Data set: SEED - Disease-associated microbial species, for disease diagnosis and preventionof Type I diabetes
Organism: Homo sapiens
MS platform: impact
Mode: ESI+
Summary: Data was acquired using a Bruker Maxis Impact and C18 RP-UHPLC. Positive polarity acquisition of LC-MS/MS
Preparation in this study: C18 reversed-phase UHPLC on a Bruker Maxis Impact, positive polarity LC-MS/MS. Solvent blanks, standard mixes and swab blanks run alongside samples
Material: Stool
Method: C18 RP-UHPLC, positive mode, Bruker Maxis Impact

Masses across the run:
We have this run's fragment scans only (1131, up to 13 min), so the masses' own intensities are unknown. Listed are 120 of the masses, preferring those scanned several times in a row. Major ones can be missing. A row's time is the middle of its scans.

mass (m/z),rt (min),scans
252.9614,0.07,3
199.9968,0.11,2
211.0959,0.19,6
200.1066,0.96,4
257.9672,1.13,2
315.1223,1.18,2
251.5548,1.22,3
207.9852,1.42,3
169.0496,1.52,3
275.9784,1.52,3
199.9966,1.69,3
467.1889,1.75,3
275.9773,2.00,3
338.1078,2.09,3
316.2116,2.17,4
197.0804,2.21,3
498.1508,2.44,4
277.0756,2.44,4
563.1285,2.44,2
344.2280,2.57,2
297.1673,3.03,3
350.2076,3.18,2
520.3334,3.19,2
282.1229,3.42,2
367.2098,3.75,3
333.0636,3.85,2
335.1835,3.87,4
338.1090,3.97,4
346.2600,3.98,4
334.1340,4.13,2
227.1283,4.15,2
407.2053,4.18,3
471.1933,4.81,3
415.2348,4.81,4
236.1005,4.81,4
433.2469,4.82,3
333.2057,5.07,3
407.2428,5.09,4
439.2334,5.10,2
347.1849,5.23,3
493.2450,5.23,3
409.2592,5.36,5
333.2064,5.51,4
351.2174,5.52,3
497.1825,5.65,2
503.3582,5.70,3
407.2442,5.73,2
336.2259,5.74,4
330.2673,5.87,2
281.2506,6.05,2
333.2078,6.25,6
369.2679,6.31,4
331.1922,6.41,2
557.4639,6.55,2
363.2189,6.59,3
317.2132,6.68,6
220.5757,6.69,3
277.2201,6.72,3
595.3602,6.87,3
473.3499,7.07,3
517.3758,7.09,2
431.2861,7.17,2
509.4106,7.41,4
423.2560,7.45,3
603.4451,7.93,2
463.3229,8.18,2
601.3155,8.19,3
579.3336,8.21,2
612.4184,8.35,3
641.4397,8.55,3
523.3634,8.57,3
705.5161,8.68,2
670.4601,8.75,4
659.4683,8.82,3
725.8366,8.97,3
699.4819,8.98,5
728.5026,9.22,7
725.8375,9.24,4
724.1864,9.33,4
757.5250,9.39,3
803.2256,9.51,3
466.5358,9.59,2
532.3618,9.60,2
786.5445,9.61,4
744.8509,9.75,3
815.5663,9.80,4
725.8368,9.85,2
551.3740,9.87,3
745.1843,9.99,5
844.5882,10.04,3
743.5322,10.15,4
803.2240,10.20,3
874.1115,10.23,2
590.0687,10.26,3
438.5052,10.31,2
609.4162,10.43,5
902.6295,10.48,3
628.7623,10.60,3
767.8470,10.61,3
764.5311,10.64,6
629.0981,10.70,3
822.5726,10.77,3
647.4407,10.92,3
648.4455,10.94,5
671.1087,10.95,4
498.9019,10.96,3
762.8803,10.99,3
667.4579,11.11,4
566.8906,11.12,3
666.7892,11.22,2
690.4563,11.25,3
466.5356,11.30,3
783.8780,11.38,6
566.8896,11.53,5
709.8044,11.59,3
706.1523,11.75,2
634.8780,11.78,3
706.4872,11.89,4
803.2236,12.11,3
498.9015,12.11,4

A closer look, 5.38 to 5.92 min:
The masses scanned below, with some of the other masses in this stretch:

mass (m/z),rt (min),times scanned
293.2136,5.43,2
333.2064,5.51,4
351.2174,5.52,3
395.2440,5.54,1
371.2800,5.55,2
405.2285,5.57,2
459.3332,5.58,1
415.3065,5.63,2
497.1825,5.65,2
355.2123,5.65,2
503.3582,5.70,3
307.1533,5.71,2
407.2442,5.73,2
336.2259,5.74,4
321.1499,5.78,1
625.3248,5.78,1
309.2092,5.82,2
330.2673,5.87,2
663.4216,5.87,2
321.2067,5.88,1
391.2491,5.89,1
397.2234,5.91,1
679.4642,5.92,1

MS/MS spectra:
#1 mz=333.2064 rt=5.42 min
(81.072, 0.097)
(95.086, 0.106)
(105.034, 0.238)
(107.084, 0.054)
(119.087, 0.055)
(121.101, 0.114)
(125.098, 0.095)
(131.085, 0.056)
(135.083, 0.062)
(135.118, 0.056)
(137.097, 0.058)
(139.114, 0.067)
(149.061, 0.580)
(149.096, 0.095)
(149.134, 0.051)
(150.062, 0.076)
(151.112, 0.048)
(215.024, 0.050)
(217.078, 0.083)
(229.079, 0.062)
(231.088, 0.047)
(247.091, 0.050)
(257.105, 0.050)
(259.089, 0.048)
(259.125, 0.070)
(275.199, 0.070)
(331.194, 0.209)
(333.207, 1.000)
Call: Best ion formula, uncertain: C20H29O4+. Estimated probability 0.89.
Assigned peaks:
- 333.207 = C20H29O4+ precursor
- 275.199 = C18H27O2+ loss of C2H2O2
- 151.112 = C10H15O+ loss of C10H14O3
- 149.134 = C11H17+ loss of C9H12O4
- 149.096 = C10H13O+ loss of C10H16O3
- 149.061 = C9H9O2+ loss of C11H20O2
- 137.097 = C9H13O+ loss of C11H16O3
- 135.118 = C10H15+ loss of C10H14O4
- 135.083 = C9H11O+ loss of C11H18O3
- 131.085 = C10H11+
- 125.098 = C8H13O+
- 121.101 = C9H13+
- 119.087 = C9H11+
- 107.084 = C8H11+
- 105.034 = C7H5O+
- 95.086 = C7H11+
- 81.072 = C6H9+

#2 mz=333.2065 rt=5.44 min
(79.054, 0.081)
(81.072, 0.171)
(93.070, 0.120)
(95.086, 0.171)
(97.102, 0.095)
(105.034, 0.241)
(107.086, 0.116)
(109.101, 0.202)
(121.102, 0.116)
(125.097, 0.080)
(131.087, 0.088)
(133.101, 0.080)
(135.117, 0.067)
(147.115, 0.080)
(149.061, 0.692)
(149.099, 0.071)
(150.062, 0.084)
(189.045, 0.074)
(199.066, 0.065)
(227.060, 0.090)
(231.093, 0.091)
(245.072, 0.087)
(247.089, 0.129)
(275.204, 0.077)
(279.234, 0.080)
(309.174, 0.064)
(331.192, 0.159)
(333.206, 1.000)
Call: Best ion formula, uncertain: C20H29O4+. Estimated probability 0.85.
Assigned peaks:
- 333.206 = C20H29O4+ precursor
- 275.204 = C18H27O2+ loss of C2H2O2
- 149.061 = C9H9O2+ loss of C11H20O2
- 135.117 = C10H15+ loss of C10H14O4
- 133.101 = C10H13+
- 131.087 = C10H11+
- 125.097 = C8H13O+
- 121.102 = C9H13+
- 109.101 = C8H13+
- 107.086 = C8H11+
- 105.034 = C7H5O+
- 97.102 = C7H13+
- 95.086 = C7H11+
- 93.070 = C7H9+
- 81.072 = C6H9+
- 79.054 = C6H7+

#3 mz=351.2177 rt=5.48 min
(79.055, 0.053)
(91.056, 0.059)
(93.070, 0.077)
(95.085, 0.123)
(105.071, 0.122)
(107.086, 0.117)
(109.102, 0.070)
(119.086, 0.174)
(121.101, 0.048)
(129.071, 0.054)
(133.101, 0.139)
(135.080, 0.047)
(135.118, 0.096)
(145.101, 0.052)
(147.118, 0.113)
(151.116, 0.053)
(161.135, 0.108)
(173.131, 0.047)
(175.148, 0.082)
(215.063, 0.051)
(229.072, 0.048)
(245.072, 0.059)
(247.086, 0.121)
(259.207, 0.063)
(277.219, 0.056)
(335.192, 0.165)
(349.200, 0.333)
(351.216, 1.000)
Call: Composition C20H31O5+; not identified further. Estimated probability 1.00.
Assigned peaks:
- 351.216 = C20H31O5+ precursor
- 277.219 = C18H29O2+ loss of C2H2O3
- 259.207 = C18H27O+ loss of C2H4O4
- 175.148 = C13H19+ loss of C7H12O5
- 173.131 = C13H17+ loss of C7H14O5
- 147.118 = C11H15+
- 145.101 = C11H13+
- 135.118 = C10H15+
- 135.080 = C9H11O+
- 133.101 = C10H13+
- 129.071 = C10H9+
- 121.101 = C9H13+
- 119.086 = C9H11+
- 109.102 = C8H13+
- 107.086 = C8H11+
- 105.071 = C8H9+
- 95.085 = C7H11+
- 93.070 = C7H9+
- 91.056 = C7H7+
- 79.055 = C6H7+

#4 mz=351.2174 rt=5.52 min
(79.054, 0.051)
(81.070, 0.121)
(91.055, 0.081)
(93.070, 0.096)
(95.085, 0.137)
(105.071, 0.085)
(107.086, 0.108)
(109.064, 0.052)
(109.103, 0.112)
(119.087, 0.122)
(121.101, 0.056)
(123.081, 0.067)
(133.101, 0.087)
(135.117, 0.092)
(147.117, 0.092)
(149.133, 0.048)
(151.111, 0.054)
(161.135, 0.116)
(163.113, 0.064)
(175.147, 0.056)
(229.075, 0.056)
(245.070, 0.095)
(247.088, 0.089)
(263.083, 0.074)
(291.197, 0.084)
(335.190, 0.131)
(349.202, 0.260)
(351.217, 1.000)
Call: Composition C20H31O5+; not identified further. A better scan would help confirm this. Estimated probability 0.94.
Assigned peaks:
- 351.217 = C20H31O5+ precursor
- 291.197 = C18H27O3+ loss of C2H4O2
- 175.147 = C13H19+ loss of C7H12O5
- 163.113 = C11H15O+ loss of C9H16O4
- 151.111 = C10H15O+
- 149.133 = C11H17+
- 147.117 = C11H15+
- 135.117 = C10H15+
- 133.101 = C10H13+
- 123.081 = C8H11O+
- 121.101 = C9H13+
- 119.087 = C9H11+
- 109.064 = C7H9O+
- 107.086 = C8H11+
- 105.071 = C8H9+
- 95.085 = C7H11+
- 93.070 = C7H9+
- 91.055 = C7H7+
- 81.070 = C6H9+
- 79.054 = C6H7+

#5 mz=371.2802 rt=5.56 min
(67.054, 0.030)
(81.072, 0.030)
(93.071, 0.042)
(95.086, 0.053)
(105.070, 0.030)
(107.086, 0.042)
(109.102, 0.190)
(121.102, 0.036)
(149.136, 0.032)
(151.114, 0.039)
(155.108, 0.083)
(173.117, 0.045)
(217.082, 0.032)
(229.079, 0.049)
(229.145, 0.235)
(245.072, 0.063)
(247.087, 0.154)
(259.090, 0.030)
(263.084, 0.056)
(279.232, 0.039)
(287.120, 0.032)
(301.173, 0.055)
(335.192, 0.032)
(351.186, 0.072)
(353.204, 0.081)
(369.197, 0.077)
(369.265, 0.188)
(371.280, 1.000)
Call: Small ions: 121.102 C9H13+, 109.102 C8H13+, 93.071 C7H9+, 81.072 C6H9+. Candidate ion formulas, none certain: C21H39O5+ 0.17. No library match.

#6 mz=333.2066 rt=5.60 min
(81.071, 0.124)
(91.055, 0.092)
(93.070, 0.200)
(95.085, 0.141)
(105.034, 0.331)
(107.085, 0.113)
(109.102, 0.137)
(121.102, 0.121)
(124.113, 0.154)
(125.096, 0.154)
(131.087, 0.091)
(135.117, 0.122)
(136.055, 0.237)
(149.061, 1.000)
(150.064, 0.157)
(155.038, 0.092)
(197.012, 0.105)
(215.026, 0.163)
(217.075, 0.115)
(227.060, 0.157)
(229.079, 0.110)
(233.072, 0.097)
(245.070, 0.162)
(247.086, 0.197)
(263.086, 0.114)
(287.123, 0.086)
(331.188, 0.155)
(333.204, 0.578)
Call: Best ion formula, uncertain: C20H29O4+. Estimated probability 0.87.
Assigned peaks:
- 333.204 = C20H29O4+ precursor
- 149.061 = C9H9O2+ loss of C11H20O2
- 135.117 = C10H15+ loss of C10H14O4
- 131.087 = C10H11+
- 125.096 = C8H13O+
- 121.102 = C9H13+
- 109.102 = C8H13+
- 107.085 = C8H11+
- 105.034 = C7H5O+
- 95.085 = C7H11+
- 93.070 = C7H9+
- 91.055 = C7H7+
- 81.071 = C6H9+

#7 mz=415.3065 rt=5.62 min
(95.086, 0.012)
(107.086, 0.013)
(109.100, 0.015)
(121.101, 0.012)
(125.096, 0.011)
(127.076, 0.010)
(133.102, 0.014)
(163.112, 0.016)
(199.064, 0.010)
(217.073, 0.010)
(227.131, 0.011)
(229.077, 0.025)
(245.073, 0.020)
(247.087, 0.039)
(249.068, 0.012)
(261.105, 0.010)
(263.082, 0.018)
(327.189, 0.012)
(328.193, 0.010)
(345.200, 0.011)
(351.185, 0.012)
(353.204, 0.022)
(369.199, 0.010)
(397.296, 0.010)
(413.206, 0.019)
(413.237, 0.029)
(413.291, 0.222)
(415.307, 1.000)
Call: Candidate ion formulas, none certain: C23H43O6+ 0.67; C24H39N4O2+ 0.10. Top candidate: [M+H]+ of C23H42O6. Under C23H43O6+: fragment formulas: 397.296 C23H41O5+, 217.073 C9H13O6+, 163.112 C11H15O+, 133.102 C10H13+, 127.076 C7H11O2+, 125.096 C8H13O+, 121.101 C9H13+, 109.100 C8H13+, 107.086 C8H11+, 95.086 C7H11+. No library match.

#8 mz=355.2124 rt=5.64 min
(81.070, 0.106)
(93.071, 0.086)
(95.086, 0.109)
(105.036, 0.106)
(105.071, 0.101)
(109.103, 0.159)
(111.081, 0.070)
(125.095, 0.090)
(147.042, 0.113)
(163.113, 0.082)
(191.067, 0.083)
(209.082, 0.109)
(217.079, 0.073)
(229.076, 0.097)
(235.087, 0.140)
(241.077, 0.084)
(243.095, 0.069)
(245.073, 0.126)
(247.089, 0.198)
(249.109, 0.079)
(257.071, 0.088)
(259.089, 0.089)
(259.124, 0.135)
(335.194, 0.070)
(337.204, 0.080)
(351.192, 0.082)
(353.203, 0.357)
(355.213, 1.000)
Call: Mass differences fit H2O to 337.204. Small ions: 109.103 C8H13+, 93.071 C7H9+. Formula: undetermined. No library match.

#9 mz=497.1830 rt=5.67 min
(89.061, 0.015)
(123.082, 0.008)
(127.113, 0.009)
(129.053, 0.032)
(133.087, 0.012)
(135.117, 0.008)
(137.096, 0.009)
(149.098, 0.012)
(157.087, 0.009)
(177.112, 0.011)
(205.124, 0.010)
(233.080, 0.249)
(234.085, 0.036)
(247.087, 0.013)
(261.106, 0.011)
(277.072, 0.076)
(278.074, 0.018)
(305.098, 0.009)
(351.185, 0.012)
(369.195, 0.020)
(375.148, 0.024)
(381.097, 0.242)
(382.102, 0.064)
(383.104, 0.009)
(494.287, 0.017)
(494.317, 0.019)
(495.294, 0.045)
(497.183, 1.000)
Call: Ion C25H30NaO9+, likely [M+Na]+ of C25H30O9; structure open. Estimated probability 0.86. Class: Benzene and substituted derivatives.
Assigned peaks:
- 497.183 = C25H30NaO9+ precursor
- 381.097 = C19H18NaO7+ loss of C6H12O2
- 375.148 = C20H23O7+ loss of C5H7NaO2
- 351.185 = C19H27O6+ loss of C6H3NaO3
- 277.072 = C14H13O6+
- 177.112 = C8H17O4+
- 149.098 = C10H13O+
- 133.087 = C6H13O3+
- 89.061 = C4H9O2+

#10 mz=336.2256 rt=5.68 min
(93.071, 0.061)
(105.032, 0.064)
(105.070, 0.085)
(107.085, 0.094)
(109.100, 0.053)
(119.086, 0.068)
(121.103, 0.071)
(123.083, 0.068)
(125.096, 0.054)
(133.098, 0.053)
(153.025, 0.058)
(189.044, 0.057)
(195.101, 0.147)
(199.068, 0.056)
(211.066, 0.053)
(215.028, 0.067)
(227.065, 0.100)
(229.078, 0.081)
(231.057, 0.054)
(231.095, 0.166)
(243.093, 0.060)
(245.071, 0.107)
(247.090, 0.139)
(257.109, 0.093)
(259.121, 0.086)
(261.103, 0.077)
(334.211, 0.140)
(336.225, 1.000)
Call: Small ions: 121.103 C9H13+, 93.071 C7H9+. Formula: undetermined. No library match.

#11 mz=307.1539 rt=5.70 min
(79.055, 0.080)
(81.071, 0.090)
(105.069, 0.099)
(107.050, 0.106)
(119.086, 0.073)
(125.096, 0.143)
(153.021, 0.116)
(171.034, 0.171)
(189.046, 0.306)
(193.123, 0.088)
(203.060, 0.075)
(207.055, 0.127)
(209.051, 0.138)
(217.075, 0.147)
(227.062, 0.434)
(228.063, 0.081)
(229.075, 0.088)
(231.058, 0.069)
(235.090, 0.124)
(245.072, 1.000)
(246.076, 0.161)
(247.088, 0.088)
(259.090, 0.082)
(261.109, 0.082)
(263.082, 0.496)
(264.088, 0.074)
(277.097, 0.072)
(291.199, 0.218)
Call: Best ion formula, uncertain: C15H24NaO5+. This spectrum alone may not be enough to confirm it. Much of the strong signal is not assigned to this ion.

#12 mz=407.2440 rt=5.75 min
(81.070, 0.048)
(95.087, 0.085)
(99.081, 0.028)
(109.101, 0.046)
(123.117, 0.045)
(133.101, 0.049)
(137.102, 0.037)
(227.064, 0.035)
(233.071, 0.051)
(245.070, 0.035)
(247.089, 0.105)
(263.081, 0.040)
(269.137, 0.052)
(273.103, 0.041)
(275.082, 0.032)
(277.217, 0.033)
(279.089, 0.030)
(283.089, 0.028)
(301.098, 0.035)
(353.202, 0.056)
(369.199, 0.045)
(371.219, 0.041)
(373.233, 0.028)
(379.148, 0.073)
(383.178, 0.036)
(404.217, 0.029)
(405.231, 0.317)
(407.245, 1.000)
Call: Best ion formula, uncertain: C23H35O6+.

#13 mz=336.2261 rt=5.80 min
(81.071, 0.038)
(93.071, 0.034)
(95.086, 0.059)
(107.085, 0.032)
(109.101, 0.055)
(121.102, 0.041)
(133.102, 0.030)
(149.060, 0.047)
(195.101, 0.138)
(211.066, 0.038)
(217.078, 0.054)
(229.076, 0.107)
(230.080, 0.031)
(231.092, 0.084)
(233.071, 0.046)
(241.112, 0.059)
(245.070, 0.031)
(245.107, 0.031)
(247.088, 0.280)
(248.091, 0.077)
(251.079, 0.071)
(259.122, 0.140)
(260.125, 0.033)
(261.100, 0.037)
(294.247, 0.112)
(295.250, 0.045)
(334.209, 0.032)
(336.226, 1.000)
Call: Small ions: 121.102 C9H13+, 95.086 C7H11+, 93.071 C7H9+, 81.071 C6H9+. Formula: undetermined. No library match.

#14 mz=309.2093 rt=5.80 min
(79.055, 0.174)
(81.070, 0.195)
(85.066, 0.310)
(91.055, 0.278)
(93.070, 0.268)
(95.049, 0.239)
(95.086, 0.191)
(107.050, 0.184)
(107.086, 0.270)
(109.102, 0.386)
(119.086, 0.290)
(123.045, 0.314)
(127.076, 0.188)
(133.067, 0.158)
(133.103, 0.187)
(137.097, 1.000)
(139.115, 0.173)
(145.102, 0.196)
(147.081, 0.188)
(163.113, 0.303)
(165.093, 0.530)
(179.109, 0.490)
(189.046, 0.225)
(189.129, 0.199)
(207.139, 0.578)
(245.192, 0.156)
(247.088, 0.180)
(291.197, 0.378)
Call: Composition C18H29O4+; not identified further. Estimated probability 1.00.
Assigned peaks:
- 291.197 = C18H27O3+ loss of H2O
- 245.192 = C17H25O+ loss of CH2O2 + H2O
- 207.139 = C13H19O2+ loss of C5H10O2
- 189.129 = C13H17O+ loss of C5H12O3
- 165.093 = C10H13O2+ loss of C8H16O2
- 163.113 = C11H15O+ loss of C7H14O3
- 147.081 = C10H11O+ loss of C8H18O3
- 145.102 = C11H13+ loss of C7H16O4
- 137.097 = C9H13O+ loss of C9H16O3
- 133.103 = C10H13+ loss of C8H16O4
- 133.067 = C9H9O+ loss of C9H20O3
- 127.076 = C7H11O2+ loss of C11H18O2
- 123.045 = C7H7O2+ loss of C11H22O2
- 119.086 = C9H11+ loss of C9H18O4
- 109.102 = C8H13+
- 107.086 = C8H11+
- 107.050 = C7H7O+
- 95.086 = C7H11+
- 95.049 = C6H7O+
- 93.070 = C7H9+
- 91.055 = C7H7+
- 85.066 = C5H9O+
- 81.070 = C6H9+
- 79.055 = C6H7+

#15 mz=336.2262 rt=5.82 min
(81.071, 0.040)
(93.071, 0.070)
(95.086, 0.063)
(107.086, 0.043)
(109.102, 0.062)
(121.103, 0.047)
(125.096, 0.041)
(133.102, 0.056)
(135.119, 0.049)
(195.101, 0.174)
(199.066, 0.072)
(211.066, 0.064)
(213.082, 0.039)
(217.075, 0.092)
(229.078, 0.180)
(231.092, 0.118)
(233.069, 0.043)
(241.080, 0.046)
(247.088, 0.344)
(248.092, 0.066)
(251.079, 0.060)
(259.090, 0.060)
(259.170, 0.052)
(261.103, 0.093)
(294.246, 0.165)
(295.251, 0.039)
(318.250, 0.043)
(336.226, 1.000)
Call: Small ions: 135.119 C10H15+, 107.086 C8H11+, 95.086 C7H11+, 93.071 C7H9+, 81.071 C6H9+. Formula: undetermined. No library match.

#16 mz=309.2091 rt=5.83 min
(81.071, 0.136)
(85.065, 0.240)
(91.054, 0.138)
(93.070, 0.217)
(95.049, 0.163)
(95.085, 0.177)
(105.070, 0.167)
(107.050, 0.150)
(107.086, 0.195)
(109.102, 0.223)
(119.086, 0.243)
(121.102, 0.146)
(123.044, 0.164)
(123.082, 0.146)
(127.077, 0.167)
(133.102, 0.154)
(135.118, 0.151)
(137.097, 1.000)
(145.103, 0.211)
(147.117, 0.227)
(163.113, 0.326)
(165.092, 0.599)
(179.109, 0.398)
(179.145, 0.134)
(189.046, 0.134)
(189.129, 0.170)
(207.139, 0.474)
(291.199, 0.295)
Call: Composition C18H29O4+; not identified further. Estimated probability 1.00.
Assigned peaks:
- 291.199 = C18H27O3+ loss of H2O
- 207.139 = C13H19O2+ loss of C5H10O2
- 189.129 = C13H17O+ loss of C5H12O3
- 179.145 = C12H19O+ loss of C6H10O3
- 179.109 = C11H15O2+ loss of C7H14O2
- 165.092 = C10H13O2+ loss of C8H16O2
- 163.113 = C11H15O+ loss of C7H14O3
- 147.117 = C11H15+ loss of C7H14O4
- 145.103 = C11H13+ loss of C7H16O4
- 137.097 = C9H13O+ loss of C9H16O3
- 135.118 = C10H15+ loss of C8H14O4
- 133.102 = C10H13+ loss of C8H16O4
- 127.077 = C7H11O2+ loss of C11H18O2
- 123.082 = C8H11O+ loss of C10H18O3
- 123.044 = C7H7O2+ loss of C11H22O2
- 121.102 = C9H13+ loss of C9H16O4
- 119.086 = C9H11+ loss of C9H18O4
- 109.102 = C8H13+
- 107.086 = C8H11+
- 107.050 = C7H7O+
- 105.070 = C8H9+
- 95.085 = C7H11+
- 95.049 = C6H7O+
- 93.070 = C7H9+
- 91.054 = C7H7+
- 85.065 = C5H9O+
- 81.071 = C6H9+

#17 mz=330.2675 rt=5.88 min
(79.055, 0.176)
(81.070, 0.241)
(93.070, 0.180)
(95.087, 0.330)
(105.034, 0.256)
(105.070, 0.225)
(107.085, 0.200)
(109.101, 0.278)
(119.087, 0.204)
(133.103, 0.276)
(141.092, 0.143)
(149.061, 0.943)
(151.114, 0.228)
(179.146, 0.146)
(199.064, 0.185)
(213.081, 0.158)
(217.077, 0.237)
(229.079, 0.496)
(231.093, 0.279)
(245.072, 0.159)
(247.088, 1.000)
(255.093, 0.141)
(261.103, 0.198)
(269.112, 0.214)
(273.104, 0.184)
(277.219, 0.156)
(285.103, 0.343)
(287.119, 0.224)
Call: Best ion formula, uncertain: C18H36NO4+. This ion alone may not settle the call. Much of the strong signal is not assigned to this ion.

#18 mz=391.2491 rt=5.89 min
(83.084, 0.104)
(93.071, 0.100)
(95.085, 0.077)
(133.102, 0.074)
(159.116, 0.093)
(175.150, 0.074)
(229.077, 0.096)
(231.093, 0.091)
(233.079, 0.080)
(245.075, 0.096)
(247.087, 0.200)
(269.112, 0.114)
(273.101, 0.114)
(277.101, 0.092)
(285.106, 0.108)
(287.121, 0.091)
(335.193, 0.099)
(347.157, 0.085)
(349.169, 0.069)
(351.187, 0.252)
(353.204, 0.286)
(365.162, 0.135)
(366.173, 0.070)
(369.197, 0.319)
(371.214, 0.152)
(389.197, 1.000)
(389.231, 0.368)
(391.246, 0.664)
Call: Small ions: 93.071 C7H9+, 83.084 C6H11+. Formula: undetermined. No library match.

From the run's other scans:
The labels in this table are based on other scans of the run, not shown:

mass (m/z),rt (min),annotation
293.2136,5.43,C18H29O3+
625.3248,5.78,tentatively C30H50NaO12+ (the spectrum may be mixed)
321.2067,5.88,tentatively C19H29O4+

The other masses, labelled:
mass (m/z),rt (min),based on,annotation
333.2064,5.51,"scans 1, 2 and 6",tentatively C20H29O4+
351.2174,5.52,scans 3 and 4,C20H31O5+
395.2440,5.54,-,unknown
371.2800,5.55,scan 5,unknown
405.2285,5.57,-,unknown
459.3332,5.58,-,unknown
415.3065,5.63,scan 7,unknown
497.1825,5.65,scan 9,probably C25H30O9 [M+Na]+
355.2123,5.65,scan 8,unknown
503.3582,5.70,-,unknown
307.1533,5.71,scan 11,tentatively C15H24NaO5+ (the spectrum may be mixed)
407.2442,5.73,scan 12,tentatively C23H35O6+
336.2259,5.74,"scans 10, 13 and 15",unknown
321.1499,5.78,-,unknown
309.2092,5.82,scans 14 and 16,C18H29O4+
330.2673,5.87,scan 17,tentatively C18H36NO4+ (the spectrum may be mixed)
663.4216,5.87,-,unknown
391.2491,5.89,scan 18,unknown
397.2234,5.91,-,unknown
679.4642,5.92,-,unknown